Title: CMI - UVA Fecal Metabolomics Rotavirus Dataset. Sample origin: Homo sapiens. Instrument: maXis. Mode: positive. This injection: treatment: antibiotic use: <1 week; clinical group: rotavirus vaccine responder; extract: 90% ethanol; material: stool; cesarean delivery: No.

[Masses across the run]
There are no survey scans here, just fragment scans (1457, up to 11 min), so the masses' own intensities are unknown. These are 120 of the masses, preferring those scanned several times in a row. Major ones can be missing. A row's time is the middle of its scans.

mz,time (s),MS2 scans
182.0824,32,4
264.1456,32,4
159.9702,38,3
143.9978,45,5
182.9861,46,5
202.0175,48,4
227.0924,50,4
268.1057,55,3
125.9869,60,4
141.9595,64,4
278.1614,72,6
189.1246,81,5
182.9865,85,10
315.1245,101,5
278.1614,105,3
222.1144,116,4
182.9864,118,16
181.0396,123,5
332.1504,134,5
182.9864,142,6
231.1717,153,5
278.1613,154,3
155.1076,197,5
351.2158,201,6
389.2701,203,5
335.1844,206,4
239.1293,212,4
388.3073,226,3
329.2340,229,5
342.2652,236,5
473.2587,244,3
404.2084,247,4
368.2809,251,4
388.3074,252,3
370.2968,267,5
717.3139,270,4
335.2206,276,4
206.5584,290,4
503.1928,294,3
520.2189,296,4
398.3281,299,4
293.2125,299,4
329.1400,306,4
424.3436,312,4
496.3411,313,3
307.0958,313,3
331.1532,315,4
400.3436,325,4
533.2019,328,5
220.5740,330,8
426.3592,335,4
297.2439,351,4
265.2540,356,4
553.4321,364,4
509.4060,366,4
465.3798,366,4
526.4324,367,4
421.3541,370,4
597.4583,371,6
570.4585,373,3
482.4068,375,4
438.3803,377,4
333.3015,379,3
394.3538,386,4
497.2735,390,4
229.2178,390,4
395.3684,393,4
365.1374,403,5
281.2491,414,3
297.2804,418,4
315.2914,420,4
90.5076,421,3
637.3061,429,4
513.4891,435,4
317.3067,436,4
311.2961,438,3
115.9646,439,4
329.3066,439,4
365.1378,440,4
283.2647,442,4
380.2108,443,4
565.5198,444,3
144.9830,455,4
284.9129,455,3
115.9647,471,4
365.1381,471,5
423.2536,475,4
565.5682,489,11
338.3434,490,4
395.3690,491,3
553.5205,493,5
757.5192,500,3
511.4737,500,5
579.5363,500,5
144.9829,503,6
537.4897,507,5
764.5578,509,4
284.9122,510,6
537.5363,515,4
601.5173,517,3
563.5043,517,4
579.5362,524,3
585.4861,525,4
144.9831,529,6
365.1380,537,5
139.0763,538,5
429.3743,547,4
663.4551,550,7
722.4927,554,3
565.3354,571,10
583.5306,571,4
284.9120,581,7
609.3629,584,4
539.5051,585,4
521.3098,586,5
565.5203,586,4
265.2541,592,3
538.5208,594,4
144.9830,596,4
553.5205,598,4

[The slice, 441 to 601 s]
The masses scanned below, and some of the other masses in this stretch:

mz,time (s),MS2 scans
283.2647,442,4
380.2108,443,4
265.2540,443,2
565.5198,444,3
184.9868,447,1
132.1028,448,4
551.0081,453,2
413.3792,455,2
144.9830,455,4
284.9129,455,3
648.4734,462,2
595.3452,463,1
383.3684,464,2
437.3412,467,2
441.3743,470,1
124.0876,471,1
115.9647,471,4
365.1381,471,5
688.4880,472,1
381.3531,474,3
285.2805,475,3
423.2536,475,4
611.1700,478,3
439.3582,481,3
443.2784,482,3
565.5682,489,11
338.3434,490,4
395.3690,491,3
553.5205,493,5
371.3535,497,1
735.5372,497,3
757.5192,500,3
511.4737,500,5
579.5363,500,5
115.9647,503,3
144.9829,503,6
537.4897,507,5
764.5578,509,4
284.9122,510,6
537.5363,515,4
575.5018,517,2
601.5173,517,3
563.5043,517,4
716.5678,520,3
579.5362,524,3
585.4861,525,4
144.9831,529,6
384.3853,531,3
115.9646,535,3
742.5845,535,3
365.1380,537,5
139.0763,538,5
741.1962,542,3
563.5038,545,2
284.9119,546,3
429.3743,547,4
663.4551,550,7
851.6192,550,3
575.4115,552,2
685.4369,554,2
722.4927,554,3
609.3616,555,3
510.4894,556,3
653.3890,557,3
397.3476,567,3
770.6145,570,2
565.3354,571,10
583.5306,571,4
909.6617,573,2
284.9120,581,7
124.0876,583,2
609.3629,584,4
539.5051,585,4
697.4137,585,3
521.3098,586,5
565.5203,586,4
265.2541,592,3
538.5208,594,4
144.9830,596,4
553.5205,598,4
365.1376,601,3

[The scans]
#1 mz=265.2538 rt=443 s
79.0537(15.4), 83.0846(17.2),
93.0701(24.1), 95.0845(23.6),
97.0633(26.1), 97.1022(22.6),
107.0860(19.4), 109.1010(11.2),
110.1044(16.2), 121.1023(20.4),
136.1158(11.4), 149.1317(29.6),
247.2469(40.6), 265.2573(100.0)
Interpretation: Small ions: 121.1023 C9H13+, 107.0860 C8H11+, 97.1022 C7H13+, 93.0701 C7H9+.

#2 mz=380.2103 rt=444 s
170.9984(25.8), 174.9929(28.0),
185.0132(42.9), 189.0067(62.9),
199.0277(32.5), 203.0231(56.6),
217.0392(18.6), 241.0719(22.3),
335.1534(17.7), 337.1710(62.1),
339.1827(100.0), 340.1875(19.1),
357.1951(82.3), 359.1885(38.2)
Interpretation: Likely metal adduct ion. (p = 0.67)

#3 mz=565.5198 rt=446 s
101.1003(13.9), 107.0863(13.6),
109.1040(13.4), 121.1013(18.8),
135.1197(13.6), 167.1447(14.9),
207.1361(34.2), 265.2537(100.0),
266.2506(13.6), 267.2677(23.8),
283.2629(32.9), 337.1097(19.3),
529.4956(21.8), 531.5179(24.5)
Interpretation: Best ion formula, uncertain: C36H69O4+.

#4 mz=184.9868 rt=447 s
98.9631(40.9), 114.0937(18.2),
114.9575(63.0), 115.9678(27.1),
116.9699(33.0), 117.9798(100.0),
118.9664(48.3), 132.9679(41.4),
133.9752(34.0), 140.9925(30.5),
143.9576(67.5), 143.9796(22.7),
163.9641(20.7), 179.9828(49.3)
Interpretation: Likely inorganic or metal-containing ion. A better scan would help confirm this. (p = 0.76)

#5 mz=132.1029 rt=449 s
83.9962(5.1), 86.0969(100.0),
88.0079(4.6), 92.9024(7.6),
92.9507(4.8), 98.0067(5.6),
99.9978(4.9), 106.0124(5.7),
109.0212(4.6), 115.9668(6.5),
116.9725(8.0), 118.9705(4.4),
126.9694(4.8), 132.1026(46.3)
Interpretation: C6H14NO2+; most likely C6H13NO2 as [M+H]+. No structure assigned. (p = 0.90). Class: Carboxylic acids and derivatives.
Fragment ions:
m/z 86.0969 C5H12N+ (CH2O2 lost)
m/z 132.1026 precursor
Structure candidates for C6H13NO2 [M+H]+, most likely first:
Leucine, CC(C)CC(N)C(=O)O, p=0.29
Isoleucine, CCC(C)C(N)C(=O)O, p=0.04
not listed, p=0.67

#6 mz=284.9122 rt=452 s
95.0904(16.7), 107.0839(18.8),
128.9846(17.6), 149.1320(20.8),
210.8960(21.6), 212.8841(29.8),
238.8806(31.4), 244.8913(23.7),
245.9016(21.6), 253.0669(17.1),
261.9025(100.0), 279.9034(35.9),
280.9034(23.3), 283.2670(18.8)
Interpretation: Likely inorganic or metal-containing ion. A better scan would help confirm this. (p = 0.76)

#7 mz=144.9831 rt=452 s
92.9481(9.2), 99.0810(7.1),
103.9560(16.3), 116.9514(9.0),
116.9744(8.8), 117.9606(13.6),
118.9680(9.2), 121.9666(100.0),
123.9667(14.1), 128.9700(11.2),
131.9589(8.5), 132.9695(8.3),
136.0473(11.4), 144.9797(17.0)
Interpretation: Likely inorganic or metal-containing ion. A better scan would help confirm this. (p = 0.71)

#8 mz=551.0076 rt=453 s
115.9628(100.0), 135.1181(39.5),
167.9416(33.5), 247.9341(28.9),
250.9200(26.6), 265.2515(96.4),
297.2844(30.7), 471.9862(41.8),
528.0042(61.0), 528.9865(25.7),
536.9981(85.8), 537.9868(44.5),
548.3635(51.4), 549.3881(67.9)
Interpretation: Small ions: 135.1181 C10H15+.

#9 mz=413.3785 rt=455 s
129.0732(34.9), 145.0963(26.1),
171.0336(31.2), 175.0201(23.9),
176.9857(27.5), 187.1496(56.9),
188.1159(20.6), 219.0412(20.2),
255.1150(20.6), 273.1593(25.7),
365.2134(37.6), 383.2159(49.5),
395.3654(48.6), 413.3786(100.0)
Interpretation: Best ion formula, uncertain: C29H49O+. Some main peaks are unassigned, so the spectrum may be mixed.

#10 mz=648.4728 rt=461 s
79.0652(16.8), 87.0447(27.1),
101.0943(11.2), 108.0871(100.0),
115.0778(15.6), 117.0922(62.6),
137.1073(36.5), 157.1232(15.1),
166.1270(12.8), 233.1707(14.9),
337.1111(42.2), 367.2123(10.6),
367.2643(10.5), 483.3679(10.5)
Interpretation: Small ions: 117.0922 C6H13O2+, 87.0447 C4H7O2+.

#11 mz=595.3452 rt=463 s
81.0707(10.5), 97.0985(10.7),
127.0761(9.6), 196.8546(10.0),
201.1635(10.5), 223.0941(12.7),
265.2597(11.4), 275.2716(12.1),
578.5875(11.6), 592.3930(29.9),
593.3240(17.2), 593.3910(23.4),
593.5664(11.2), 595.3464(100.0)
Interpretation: Small ions: 81.0707 C6H9+.

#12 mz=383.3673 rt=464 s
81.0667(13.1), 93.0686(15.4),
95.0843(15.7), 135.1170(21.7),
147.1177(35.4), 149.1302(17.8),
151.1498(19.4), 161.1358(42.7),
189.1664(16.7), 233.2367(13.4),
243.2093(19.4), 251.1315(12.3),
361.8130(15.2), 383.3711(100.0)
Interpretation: Best ion formula, uncertain: C28H47+.

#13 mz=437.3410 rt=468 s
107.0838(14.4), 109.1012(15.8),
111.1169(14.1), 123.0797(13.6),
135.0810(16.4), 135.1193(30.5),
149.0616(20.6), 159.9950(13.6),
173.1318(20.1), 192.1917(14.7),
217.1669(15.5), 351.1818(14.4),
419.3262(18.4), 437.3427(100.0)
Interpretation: Composition C30H45O2+; not identified further. A better scan would help confirm this.

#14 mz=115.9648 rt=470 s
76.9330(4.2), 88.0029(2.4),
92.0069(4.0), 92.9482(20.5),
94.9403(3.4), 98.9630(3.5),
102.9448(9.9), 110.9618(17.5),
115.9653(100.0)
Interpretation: Likely inorganic or metal-containing ion. (p = 0.80)

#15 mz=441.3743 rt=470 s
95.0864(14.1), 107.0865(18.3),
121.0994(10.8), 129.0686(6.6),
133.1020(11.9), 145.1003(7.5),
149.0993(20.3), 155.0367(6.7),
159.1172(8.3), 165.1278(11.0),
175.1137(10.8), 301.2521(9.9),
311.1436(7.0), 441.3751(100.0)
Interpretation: Best ion formula, uncertain: C30H49O2+.

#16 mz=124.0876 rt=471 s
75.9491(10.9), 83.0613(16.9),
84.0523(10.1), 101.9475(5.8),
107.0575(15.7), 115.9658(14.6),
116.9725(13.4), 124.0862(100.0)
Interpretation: Best ion formula, uncertain: C6H10N3+. A better scan would help confirm this.

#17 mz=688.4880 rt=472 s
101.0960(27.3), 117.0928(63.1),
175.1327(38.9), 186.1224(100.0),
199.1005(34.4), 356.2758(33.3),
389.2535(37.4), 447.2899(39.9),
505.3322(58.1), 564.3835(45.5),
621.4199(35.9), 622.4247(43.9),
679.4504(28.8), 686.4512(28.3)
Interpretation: Small ions: 117.0928 C6H13O2+.

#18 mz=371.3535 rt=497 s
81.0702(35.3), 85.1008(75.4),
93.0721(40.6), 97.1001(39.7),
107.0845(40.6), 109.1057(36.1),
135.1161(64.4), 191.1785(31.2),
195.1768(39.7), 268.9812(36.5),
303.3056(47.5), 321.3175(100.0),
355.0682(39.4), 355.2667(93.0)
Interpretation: Best ion formula, uncertain: C23H47O3+.

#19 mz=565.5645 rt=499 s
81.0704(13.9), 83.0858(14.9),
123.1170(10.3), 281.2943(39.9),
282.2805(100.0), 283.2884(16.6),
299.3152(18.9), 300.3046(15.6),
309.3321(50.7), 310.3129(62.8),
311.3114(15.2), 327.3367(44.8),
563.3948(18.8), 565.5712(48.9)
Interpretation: [M+H]+ of C36H72N2O2; a weak lead is N-[2-(hexadecanoylamino)ethyl]octadecanamide, CCCCCCCCCCCCCCCCCC(=O)NCCNC(=O)CCCCCCCCCCCCCCC or something close to it. A better scan would help confirm this. (p = 0.69).
Fragment ions:
m/z 81.0704 C6H9+
m/z 83.0858 C6H11+
m/z 123.1170 C9H15+
m/z 282.2805 C18H36NO+
m/z 310.3129 C20H40NO+
m/z 327.3367 C20H43N2O+
m/z 565.5712 precursor

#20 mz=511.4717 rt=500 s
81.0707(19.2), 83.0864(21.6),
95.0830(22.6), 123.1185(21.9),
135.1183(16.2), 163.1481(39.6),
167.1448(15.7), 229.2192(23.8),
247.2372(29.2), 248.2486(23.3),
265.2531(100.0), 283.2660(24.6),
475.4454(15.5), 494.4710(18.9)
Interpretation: Best ion formula, uncertain: C32H63O4+. A better scan would help confirm this. (p = 0.81).
Fragment ions:
m/z 81.0707 C6H9+
m/z 83.0864 C6H11+
m/z 123.1185 C9H15+
m/z 135.1183 C10H15+
m/z 163.1481 C12H19+
m/z 167.1448 C11H19O+
m/z 265.2531 C18H33O+
m/z 283.2660 C18H35O2+

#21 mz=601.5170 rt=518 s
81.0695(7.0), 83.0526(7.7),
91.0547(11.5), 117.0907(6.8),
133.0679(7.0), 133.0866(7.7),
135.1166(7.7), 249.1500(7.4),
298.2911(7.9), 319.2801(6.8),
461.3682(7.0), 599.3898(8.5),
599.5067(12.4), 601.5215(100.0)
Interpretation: Best ion formula, uncertain: C37H70NaO4+. Another ion of the same compound would help confirm this.

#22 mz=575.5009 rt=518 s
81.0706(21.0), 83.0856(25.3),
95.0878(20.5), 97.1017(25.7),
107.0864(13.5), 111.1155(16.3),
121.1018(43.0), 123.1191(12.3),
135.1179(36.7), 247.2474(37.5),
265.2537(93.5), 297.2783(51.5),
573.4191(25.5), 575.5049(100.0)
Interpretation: Small ions: 135.1179 C10H15+, 121.1018 C9H13+, 107.0864 C8H11+, 97.1017 C7H13+, 83.0856 C6H11+, 81.0706 C6H9+.

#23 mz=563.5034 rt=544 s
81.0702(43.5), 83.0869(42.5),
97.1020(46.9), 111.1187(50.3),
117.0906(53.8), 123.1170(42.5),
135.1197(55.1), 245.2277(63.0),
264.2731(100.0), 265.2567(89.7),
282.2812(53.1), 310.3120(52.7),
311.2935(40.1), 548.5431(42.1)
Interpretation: Best ion formula, uncertain: C36H67O4+. Some main peaks are unassigned, so the spectrum may be mixed.

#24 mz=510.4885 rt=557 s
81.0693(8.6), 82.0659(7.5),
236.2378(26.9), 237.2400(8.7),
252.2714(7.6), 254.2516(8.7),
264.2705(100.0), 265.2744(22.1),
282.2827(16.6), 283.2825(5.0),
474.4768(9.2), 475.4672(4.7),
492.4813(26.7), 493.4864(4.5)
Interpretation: Fragments are those of a ceramide. Mass fits Cer 18:1;O2/14:0, C32H63NO3, as [M+H]+.
Fragment ions:
m/z 81.0693 C6H9+
m/z 82.0659 C5H8N+
m/z 236.2378 C16H30N+
m/z 252.2714 C17H34N+
m/z 264.2705 C18H34N+
m/z 282.2827 C18H36NO+
m/z 492.4813 C32H62NO2+ (H2O lost)

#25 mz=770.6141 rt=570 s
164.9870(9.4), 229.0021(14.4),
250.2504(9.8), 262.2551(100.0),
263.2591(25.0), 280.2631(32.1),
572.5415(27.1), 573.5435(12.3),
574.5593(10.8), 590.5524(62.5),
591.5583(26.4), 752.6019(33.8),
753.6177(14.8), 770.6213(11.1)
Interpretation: C44H84NO9+; most likely C44H83NO9 as [M+H]+. No structure assigned. (p = 0.94). Class: Sphingolipids.
Fragment ions:
m/z 262.2551 C18H32N+
m/z 280.2631 C18H34NO+
m/z 572.5415 C38H70NO2+
m/z 574.5593 C38H72NO2+
m/z 590.5524 C38H72NO3+
m/z 752.6019 C44H82NO8+ (H2O lost)
m/z 753.6177 C44H83NO8+•
m/z 770.6213 precursor

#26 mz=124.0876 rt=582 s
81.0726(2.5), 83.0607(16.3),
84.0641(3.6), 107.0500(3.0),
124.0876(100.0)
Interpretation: Composition C6H10N3+; not identified further. (p = 1.00).
Fragment ions:
m/z 83.0607 C4H7N2+ (C2H3N lost)
m/z 124.0876 precursor

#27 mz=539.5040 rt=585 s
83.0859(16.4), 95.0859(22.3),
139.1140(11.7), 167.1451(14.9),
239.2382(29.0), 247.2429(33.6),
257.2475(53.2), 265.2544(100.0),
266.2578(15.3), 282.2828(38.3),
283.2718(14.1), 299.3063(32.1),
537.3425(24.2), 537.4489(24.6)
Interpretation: Composition C34H67O4+; not identified further. (p = 1.00). Class: Fatty Acyls.
Fragment ions:
m/z 83.0859 C6H11+
m/z 95.0859 C7H11+
m/z 167.1451 C11H19O+
m/z 239.2382 C16H31O+
m/z 247.2429 C18H31+
m/z 257.2475 C16H33O2+
m/z 265.2544 C18H33O+

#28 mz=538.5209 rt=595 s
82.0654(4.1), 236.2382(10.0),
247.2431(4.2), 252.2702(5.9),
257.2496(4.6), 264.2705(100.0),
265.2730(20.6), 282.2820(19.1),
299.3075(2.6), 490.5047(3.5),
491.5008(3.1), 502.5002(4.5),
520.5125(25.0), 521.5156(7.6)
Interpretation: The fragments point to ceramide: Cer 18:1;O2/16:0, C34H67NO3, [M+H]+.
Fragment ions:
m/z 82.0654 C5H8N+
m/z 236.2382 C16H30N+
m/z 247.2431 C18H31+
m/z 252.2702 C17H34N+
m/z 257.2496 C16H33O2+
m/z 264.2705 C18H34N+
m/z 282.2820 C18H36NO+
m/z 502.5002 C34H64NO+ (2 H2O lost)
m/z 520.5125 C34H66NO2+ (H2O lost)

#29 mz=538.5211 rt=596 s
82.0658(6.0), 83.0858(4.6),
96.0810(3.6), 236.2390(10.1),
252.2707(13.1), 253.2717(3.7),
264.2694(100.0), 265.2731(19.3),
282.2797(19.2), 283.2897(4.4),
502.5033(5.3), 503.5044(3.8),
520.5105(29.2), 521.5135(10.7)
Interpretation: [M+H]+ of Cer 18:1;O2/16:0, C34H67NO3 (rule-based lipid annotation).
Fragment ions:
m/z 82.0658 C5H8N+
m/z 83.0858 C6H11+
m/z 236.2390 C16H30N+
m/z 252.2707 C17H34N+
m/z 264.2694 C18H34N+
m/z 282.2797 C18H36NO+
m/z 502.5033 C34H64NO+ (2 H2O lost)
m/z 520.5105 C34H66NO2+ (H2O lost)

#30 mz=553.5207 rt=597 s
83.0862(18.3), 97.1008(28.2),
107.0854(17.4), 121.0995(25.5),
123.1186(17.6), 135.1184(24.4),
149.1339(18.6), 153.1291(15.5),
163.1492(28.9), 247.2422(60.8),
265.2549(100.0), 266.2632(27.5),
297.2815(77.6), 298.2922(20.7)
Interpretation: Composition C35H69O4+; not identified further. (p = 1.00). Class: Fatty Acyls.
Fragment ions:
m/z 83.0862 C6H11+
m/z 97.1008 C7H13+
m/z 107.0854 C8H11+
m/z 123.1186 C9H15+
m/z 135.1184 C10H15+
m/z 149.1339 C11H17+
m/z 153.1291 C10H17O+
m/z 163.1492 C12H19+
m/z 247.2422 C18H31+
m/z 265.2549 C18H33O+
m/z 297.2815 C19H37O2+

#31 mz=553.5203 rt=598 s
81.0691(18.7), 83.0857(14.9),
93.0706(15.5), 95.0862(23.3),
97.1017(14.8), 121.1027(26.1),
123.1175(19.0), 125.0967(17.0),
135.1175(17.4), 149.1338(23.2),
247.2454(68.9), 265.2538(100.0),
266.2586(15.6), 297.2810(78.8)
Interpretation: Composition C35H69O4+; not identified further. (p = 1.00). Class: Fatty Acyls.
Fragment ions:
m/z 81.0691 C6H9+
m/z 83.0857 C6H11+
m/z 93.0706 C7H9+
m/z 95.0862 C7H11+
m/z 97.1017 C7H13+
m/z 121.1027 C9H13+
m/z 123.1175 C9H15+
m/z 125.0967 C8H13O+
m/z 135.1175 C10H15+
m/z 149.1338 C11H17+
m/z 265.2538 C18H33O+
m/z 297.2810 C19H37O2+

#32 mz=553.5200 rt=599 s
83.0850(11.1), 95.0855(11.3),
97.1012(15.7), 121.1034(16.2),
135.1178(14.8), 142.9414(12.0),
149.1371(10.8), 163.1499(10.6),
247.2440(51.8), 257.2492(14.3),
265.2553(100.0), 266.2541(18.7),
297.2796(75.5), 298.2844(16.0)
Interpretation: Composition C35H69O4+; not identified further. (p = 0.95). Class: Fatty Acyls.
Fragment ions:
m/z 83.0850 C6H11+
m/z 95.0855 C7H11+
m/z 97.1012 C7H13+
m/z 135.1178 C10H15+
m/z 163.1499 C12H19+
m/z 247.2440 C18H31+
m/z 257.2492 C16H33O2+
m/z 265.2553 C18H33O+
m/z 297.2796 C19H37O2+

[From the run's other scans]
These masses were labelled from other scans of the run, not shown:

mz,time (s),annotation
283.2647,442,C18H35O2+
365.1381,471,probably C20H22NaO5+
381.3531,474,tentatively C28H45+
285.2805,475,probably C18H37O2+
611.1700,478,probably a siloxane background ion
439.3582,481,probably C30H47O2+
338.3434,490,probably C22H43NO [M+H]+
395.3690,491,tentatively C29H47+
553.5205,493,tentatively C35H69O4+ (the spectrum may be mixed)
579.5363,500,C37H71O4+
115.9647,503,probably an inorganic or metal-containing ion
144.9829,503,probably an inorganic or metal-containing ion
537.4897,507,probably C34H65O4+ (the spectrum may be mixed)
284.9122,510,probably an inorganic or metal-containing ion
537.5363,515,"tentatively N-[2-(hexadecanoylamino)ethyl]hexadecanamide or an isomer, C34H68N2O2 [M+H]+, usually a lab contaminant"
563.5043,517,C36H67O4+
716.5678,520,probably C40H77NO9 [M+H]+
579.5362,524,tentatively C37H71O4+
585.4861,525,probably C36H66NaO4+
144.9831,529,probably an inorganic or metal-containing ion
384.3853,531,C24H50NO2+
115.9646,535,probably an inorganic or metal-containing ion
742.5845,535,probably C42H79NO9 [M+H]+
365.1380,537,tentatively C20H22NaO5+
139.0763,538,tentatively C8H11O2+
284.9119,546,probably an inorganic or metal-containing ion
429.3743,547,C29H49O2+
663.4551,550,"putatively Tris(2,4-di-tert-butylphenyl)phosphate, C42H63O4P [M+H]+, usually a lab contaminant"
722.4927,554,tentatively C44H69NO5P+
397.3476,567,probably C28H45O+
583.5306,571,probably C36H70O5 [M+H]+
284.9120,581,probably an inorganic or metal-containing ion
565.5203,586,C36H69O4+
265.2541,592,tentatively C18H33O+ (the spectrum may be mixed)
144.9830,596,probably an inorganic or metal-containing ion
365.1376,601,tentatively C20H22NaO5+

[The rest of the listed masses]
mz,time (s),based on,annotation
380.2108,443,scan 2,probably a metal adduct ion
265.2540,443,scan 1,unlabelled
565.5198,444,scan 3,tentatively C36H69O4+
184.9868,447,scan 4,probably an inorganic or metal-containing ion
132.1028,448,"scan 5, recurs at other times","probably C6H13NO2 [M+H]+ (perhaps background, or a peak's tail)"
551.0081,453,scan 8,unlabelled
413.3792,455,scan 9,tentatively C29H49O+ (the spectrum may be mixed)
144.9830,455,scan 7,probably an inorganic or metal-containing ion
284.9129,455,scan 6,probably an inorganic or metal-containing ion
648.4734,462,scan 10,unlabelled
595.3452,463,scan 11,unlabelled
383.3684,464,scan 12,tentatively C28H47+
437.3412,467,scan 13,probably C30H45O2+
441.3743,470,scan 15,tentatively C30H49O2+
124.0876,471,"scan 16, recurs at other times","tentatively C6H10N3+ (perhaps background, or a peak's tail)"
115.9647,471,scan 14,probably an inorganic or metal-containing ion
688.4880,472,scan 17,unlabelled
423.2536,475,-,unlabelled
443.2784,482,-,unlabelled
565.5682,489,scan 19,"tentatively N-[2-(hexadecanoylamino)ethyl]octadecanamide or an isomer, C36H72N2O2 [M+H]+, usually a lab contaminant"
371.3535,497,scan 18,tentatively C23H47O3+
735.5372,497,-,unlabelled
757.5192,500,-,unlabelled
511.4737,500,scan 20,tentatively C32H63O4+
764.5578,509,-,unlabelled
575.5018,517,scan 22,unlabelled
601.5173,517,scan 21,tentatively C37H70NaO4+
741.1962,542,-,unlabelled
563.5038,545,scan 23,tentatively C36H67O4+ (the spectrum may be mixed)
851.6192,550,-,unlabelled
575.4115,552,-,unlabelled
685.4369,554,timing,"probably [M+Na]+ of the molecule that gives 663.4551 (putatively Tris(2,4-di-tert-butylphenyl)phosphate), usually a lab contaminant"
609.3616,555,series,"likely an ethoxylated polymer, one of a series 44.026 Da apart in neutral mass"
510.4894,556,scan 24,"Cer 18:1;O2/14:0, C32H63NO3 [M+H]+"
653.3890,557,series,"likely an ethoxylated polymer, one of a series 44.026 Da apart in neutral mass"
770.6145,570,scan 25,probably C44H83NO9 [M+H]+
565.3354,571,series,"likely an ethoxylated polymer, one of a series 44.026 Da apart in neutral mass"
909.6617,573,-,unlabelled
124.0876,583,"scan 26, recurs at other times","C6H10N3+ (perhaps background, or a peak's tail)"
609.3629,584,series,"likely an ethoxylated polymer, one of a series 44.026 Da apart in neutral mass"
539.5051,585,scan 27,C34H67O4+
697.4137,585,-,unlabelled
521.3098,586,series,"likely an ethoxylated polymer, one of a series 44.026 Da apart in neutral mass"
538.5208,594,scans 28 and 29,"Cer 18:1;O2/16:0, C34H67NO3 [M+H]+"
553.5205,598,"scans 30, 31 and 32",C35H69O4+

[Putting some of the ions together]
- At 550 s, 2 masses probably come from one molecule, putatively Tris(2,4-di-tert-butylphenyl)phosphate (C42H63O4P), usually a lab contaminant: 663.4551 [M+H]+ and 685.4369 [M+Na]+.